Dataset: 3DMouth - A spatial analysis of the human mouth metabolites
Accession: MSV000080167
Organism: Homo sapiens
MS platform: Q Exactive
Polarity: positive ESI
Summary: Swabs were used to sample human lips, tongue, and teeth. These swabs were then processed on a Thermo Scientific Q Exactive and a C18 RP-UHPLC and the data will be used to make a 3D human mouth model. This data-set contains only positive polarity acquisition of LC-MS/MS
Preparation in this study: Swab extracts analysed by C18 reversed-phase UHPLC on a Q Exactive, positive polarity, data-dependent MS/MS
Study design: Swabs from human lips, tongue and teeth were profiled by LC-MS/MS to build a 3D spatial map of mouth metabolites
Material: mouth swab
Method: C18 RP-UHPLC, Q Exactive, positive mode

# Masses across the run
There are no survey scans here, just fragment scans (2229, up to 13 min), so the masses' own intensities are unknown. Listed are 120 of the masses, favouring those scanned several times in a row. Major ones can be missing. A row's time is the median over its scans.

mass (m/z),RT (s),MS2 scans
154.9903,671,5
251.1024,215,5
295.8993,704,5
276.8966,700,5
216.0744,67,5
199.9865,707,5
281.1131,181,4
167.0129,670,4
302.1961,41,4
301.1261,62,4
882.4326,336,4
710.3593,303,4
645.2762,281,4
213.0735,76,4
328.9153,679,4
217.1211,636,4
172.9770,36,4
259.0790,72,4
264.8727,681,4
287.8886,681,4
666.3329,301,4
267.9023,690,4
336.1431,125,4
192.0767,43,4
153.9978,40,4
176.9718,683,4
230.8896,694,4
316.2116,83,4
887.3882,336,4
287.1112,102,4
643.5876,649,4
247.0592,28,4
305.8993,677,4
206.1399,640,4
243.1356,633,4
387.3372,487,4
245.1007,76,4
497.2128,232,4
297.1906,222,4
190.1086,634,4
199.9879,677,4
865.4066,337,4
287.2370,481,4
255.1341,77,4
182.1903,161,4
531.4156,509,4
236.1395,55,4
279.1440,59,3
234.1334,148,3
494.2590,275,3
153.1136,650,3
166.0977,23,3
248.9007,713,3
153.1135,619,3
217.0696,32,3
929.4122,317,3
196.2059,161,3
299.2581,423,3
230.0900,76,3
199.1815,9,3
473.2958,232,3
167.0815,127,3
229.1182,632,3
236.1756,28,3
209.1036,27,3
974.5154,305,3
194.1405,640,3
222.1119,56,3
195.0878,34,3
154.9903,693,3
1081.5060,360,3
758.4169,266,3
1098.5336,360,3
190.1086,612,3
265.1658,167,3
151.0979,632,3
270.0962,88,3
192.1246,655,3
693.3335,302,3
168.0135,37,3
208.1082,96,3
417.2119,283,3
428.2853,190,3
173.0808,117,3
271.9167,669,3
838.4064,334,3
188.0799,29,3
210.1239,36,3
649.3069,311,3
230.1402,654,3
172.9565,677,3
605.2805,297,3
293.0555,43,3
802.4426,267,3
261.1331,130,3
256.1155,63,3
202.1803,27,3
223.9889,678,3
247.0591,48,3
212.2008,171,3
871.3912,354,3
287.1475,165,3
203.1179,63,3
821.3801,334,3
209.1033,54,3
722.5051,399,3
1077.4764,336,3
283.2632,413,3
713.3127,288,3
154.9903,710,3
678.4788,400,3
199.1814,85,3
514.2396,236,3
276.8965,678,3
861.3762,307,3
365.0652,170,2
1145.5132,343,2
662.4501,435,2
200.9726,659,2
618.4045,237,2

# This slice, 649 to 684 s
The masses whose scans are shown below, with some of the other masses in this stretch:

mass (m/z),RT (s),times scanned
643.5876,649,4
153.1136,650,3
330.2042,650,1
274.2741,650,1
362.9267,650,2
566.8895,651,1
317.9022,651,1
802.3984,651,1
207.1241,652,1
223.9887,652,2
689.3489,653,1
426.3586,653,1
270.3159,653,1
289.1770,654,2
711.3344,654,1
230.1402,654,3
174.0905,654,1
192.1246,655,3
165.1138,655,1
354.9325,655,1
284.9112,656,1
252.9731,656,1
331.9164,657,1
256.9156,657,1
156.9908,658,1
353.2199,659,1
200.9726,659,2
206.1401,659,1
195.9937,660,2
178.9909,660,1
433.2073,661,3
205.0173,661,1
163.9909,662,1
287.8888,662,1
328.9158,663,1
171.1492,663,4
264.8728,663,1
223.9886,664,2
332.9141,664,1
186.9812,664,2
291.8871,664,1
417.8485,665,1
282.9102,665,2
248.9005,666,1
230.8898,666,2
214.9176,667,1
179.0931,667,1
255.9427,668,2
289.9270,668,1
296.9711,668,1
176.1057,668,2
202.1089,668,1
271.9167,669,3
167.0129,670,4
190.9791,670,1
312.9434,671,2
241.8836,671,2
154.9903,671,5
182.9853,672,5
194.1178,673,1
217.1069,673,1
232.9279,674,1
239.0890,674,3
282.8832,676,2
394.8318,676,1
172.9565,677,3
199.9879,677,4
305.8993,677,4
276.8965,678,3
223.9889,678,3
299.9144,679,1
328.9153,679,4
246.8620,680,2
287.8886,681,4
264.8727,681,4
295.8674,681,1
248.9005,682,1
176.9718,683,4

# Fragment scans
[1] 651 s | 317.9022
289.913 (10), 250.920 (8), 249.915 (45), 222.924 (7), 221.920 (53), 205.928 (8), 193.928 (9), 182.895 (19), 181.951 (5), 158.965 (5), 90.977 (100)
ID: Likely inorganic or metal-containing ion.

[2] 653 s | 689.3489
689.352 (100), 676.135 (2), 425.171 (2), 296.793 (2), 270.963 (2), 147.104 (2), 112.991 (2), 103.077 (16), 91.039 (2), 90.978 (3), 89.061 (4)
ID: Low-mass fragments fit 103.077 C5H11O2+, 91.039 C3H7O3+, 89.061 C4H9O2+. Possible markers: 89.061 (polyethylene glycol unit).

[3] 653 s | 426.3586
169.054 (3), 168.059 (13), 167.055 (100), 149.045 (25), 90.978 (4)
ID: Likely siloxane background ion.

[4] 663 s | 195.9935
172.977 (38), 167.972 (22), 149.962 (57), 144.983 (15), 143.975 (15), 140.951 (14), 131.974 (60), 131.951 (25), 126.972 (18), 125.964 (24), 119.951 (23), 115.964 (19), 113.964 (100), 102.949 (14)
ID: Likely inorganic or metal-containing ion.

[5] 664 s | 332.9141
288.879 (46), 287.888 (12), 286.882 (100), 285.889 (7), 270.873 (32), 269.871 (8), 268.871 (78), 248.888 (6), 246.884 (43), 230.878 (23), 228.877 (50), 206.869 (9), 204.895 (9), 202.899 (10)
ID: Likely inorganic or metal-containing ion.

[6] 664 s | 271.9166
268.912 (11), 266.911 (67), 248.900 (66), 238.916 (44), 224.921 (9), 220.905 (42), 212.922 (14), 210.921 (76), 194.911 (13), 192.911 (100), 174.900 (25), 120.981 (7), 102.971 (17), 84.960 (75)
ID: Likely inorganic or metal-containing ion.

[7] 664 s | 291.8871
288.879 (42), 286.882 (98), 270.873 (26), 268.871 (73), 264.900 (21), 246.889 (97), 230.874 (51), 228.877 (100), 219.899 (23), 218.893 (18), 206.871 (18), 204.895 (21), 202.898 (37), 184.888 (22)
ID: Likely inorganic or metal-containing ion.

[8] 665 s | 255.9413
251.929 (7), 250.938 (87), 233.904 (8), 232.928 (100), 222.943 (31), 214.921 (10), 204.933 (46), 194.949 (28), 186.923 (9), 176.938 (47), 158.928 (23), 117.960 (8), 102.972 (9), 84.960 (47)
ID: Likely inorganic or metal-containing ion.

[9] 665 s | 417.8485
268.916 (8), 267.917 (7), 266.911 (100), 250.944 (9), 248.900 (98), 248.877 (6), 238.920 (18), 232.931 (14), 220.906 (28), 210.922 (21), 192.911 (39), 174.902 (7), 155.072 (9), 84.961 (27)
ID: Likely inorganic or metal-containing ion.

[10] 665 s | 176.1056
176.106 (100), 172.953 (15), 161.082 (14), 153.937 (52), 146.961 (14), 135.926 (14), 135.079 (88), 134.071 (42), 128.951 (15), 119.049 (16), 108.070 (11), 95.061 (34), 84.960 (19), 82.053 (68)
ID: Unknown.

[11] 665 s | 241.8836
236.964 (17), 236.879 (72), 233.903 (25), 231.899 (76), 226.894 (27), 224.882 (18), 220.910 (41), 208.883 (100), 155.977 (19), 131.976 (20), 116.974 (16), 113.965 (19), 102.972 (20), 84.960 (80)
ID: Likely inorganic or metal-containing ion.

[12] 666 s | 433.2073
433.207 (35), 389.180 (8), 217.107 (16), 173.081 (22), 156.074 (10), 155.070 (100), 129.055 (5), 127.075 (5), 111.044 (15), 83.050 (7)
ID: [M+H]+ of C20H32O10; best candidate, uncertain: 1,4,7,14,17,20-hexaoxacyclohexacosane-8,13,21,26-tetrone, O=C1CCCCC(=O)OCCOCCOC(=O)CCCCC(=O)OCCOCCO1. Class: Carboxylic acids and derivatives.
Assigned peaks: 83.050 = C5H7O+ | 111.044 = C6H7O2+ | 127.075 = C7H11O2+ | 129.055 = C6H9O3+ | 173.081 = C8H13O4+ | 217.107 = C10H17O5+ | 389.180 = C18H29O9+ loss of C2H4O | 433.207 = C20H33O10+ precursor
Ranked candidates for C20H32O10 [M+H]+: 1,4,7,14,17,20-hexaoxacyclohexacosane-8,13,21,26-tetrone, O=C1CCCCC(=O)OCCOCCOC(=O)CCCCC(=O)OCCOCCO1, p=0.67 | none of these, p=0.33

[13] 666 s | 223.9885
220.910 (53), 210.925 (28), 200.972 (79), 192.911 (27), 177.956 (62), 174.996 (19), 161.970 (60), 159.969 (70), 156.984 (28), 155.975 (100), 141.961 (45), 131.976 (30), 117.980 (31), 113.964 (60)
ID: Likely inorganic or metal-containing ion.

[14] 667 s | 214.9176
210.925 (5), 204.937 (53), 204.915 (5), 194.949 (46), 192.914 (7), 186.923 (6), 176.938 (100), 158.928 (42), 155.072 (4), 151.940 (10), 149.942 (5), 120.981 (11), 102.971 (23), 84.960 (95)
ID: Likely inorganic or metal-containing ion.

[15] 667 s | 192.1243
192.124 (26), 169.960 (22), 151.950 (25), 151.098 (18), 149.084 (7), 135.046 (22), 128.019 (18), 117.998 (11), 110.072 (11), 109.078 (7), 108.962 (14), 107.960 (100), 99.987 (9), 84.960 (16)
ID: Tentative composition C9H14N5+. Some main peaks are unassigned, so the spectrum may be mixed.

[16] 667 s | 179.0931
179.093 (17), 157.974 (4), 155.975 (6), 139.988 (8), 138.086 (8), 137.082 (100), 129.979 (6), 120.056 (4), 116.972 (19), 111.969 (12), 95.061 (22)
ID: Tentative composition C8H11N4O+. A better scan would help confirm this.
Assigned peaks: 95.061 = C5H7N2+ loss of C3H4N2O | 120.056 = C6H6N3+ loss of C2H5NO | 137.082 = C6H9N4+ loss of C2H2O | 179.093 = C8H11N4O+ precursor

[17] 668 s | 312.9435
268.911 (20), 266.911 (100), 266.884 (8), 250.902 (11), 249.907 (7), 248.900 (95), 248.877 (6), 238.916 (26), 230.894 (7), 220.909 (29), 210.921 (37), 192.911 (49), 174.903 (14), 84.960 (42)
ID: Likely inorganic or metal-containing ion.

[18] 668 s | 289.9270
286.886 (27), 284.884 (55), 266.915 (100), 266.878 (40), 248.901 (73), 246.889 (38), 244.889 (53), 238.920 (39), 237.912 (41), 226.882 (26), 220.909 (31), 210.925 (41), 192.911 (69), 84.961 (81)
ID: Likely inorganic or metal-containing ion.

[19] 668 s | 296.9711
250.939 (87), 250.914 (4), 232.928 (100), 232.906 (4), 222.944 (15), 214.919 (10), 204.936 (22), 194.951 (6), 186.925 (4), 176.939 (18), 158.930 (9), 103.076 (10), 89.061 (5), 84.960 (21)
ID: Likely inorganic or metal-containing ion.

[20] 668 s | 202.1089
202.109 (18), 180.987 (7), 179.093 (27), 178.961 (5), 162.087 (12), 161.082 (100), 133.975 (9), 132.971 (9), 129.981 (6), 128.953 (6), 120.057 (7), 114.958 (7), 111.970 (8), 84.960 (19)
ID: The ion is C10H12N5+. A better scan would help confirm this.
Assigned peaks: 120.057 = C6H6N3+ loss of C4H6N2 | 161.082 = C8H9N4+ loss of C2H3N | 202.109 = C10H12N5+ precursor

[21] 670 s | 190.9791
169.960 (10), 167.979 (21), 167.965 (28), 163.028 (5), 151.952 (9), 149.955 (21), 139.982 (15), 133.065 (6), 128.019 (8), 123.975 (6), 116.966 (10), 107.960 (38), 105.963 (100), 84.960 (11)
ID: Likely inorganic or metal-containing ion.

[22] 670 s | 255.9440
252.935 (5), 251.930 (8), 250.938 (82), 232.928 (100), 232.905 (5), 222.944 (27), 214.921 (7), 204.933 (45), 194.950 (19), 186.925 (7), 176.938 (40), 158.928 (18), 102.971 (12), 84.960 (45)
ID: Likely inorganic or metal-containing ion.

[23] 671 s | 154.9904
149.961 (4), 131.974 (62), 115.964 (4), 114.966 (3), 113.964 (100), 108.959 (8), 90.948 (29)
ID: Likely inorganic or metal-containing ion.

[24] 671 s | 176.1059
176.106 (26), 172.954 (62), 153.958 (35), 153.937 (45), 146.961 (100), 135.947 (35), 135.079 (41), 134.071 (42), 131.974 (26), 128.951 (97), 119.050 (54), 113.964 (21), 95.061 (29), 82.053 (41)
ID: Tentative composition C11H14NO+. Another ion of the same compound would help confirm this. Some main peaks are unassigned, so the spectrum may be mixed.

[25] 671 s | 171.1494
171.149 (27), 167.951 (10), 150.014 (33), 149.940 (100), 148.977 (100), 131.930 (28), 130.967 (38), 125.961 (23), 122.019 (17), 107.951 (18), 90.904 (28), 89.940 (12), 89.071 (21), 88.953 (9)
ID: Tentative composition C9H19N2O+. A better scan would help confirm this. Some main peaks are unassigned, so the spectrum may be mixed.

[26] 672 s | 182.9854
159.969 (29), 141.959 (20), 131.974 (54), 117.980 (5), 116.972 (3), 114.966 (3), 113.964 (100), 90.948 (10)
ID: Likely inorganic or metal-containing ion.

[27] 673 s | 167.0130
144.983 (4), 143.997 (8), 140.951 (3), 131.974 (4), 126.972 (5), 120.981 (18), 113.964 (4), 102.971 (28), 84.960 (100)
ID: Likely inorganic or metal-containing ion.

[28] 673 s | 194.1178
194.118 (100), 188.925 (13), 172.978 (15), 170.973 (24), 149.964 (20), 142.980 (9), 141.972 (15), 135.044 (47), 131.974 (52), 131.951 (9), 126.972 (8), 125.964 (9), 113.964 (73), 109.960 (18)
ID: Tentative composition C11H16NO2+. Some main peaks are unassigned, so the spectrum may be mixed.

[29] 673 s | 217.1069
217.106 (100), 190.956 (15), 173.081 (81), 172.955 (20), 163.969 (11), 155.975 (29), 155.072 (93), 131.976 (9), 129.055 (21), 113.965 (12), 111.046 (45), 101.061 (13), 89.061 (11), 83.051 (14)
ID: Tentative composition C9H14N4NaO+. A better scan would help confirm this. Some main peaks are unassigned, so the spectrum may be mixed.

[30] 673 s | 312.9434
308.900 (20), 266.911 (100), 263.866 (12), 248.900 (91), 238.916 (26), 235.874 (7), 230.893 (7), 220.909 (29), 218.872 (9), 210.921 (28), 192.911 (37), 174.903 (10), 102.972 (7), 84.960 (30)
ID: Likely inorganic or metal-containing ion.

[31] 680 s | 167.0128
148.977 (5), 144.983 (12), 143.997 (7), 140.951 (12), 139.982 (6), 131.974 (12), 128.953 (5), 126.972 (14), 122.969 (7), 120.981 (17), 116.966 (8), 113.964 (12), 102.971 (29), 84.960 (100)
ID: Likely inorganic or metal-containing ion.

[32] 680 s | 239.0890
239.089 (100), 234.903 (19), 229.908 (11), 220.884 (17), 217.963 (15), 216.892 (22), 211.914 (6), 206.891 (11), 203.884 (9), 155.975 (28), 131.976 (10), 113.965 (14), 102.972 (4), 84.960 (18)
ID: Likely inorganic or metal-containing ion. A better scan would help confirm this.

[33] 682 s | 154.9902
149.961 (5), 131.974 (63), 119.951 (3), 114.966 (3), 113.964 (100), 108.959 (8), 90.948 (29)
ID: Likely inorganic or metal-containing ion.

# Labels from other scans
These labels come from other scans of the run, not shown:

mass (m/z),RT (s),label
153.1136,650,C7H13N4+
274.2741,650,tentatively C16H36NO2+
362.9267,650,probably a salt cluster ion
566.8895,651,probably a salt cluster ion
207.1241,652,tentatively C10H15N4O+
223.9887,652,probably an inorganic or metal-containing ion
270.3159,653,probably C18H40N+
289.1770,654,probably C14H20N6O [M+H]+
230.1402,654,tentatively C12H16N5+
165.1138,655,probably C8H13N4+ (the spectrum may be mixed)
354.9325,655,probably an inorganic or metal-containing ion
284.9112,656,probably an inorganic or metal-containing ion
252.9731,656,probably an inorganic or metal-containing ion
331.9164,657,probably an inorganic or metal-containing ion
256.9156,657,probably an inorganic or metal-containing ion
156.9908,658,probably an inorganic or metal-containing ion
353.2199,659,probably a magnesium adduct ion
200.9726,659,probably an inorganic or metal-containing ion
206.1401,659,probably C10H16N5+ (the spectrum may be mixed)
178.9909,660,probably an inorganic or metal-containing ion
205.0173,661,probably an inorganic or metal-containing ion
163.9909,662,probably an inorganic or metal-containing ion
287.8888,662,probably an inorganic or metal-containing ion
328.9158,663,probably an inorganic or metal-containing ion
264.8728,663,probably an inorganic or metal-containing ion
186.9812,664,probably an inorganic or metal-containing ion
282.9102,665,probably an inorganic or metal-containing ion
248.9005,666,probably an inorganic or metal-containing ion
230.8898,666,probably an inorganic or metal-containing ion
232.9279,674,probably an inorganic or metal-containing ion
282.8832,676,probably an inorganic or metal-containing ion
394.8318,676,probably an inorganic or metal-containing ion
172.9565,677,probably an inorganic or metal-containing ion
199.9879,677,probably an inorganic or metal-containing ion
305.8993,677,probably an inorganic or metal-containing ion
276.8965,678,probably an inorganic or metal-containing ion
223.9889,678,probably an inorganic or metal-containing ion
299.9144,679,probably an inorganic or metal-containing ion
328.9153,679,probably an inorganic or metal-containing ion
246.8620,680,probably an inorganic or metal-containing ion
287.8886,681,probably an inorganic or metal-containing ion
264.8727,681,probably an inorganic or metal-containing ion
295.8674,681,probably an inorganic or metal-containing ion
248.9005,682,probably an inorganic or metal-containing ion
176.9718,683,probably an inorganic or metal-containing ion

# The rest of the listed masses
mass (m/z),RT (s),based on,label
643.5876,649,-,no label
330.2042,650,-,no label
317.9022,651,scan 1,probably an inorganic or metal-containing ion
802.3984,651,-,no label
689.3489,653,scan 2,no label
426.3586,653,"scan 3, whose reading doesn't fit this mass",no label
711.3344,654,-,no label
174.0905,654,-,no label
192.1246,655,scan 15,tentatively C9H14N5+ (the spectrum may be mixed)
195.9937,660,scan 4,probably an inorganic or metal-containing ion
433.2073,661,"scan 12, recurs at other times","tentatively 1,4,7,14,17,20-hexaoxacyclohexacosane-8,13,21,26-tetrone, C20H32O10 [M+H]+, usually a lab contaminant (perhaps background, or a peak's tail)"
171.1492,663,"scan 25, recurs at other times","tentatively C9H19N2O+ (the spectrum may be mixed) (perhaps background, or a peak's tail)"
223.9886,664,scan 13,probably an inorganic or metal-containing ion
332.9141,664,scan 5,probably an inorganic or metal-containing ion
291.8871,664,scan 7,probably an inorganic or metal-containing ion
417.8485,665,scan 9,probably an inorganic or metal-containing ion
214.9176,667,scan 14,probably an inorganic or metal-containing ion
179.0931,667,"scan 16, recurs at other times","tentatively C8H11N4O+ (perhaps background, or a peak's tail)"
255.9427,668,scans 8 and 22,probably an inorganic or metal-containing ion
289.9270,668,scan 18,probably an inorganic or metal-containing ion
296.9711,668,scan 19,probably an inorganic or metal-containing ion
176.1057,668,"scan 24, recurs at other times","tentatively C11H14NO+ (the spectrum may be mixed) (perhaps background, or a peak's tail)"
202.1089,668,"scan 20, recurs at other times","probably C10H12N5+ (perhaps background, or a peak's tail)"
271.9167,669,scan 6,probably an inorganic or metal-containing ion
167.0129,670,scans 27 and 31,probably an inorganic or metal-containing ion
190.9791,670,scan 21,probably an inorganic or metal-containing ion
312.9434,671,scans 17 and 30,probably an inorganic or metal-containing ion
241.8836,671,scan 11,probably an inorganic or metal-containing ion
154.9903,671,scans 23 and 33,probably an inorganic or metal-containing ion
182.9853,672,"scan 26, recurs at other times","probably an inorganic or metal-containing ion (perhaps background, or a peak's tail)"
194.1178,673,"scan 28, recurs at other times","tentatively C11H16NO2+ (the spectrum may be mixed) (perhaps background, or a peak's tail)"
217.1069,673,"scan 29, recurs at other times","tentatively C9H14N4NaO+ (the spectrum may be mixed) (perhaps background, or a peak's tail)"
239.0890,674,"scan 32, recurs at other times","probably an inorganic or metal-containing ion (perhaps background, or a peak's tail)"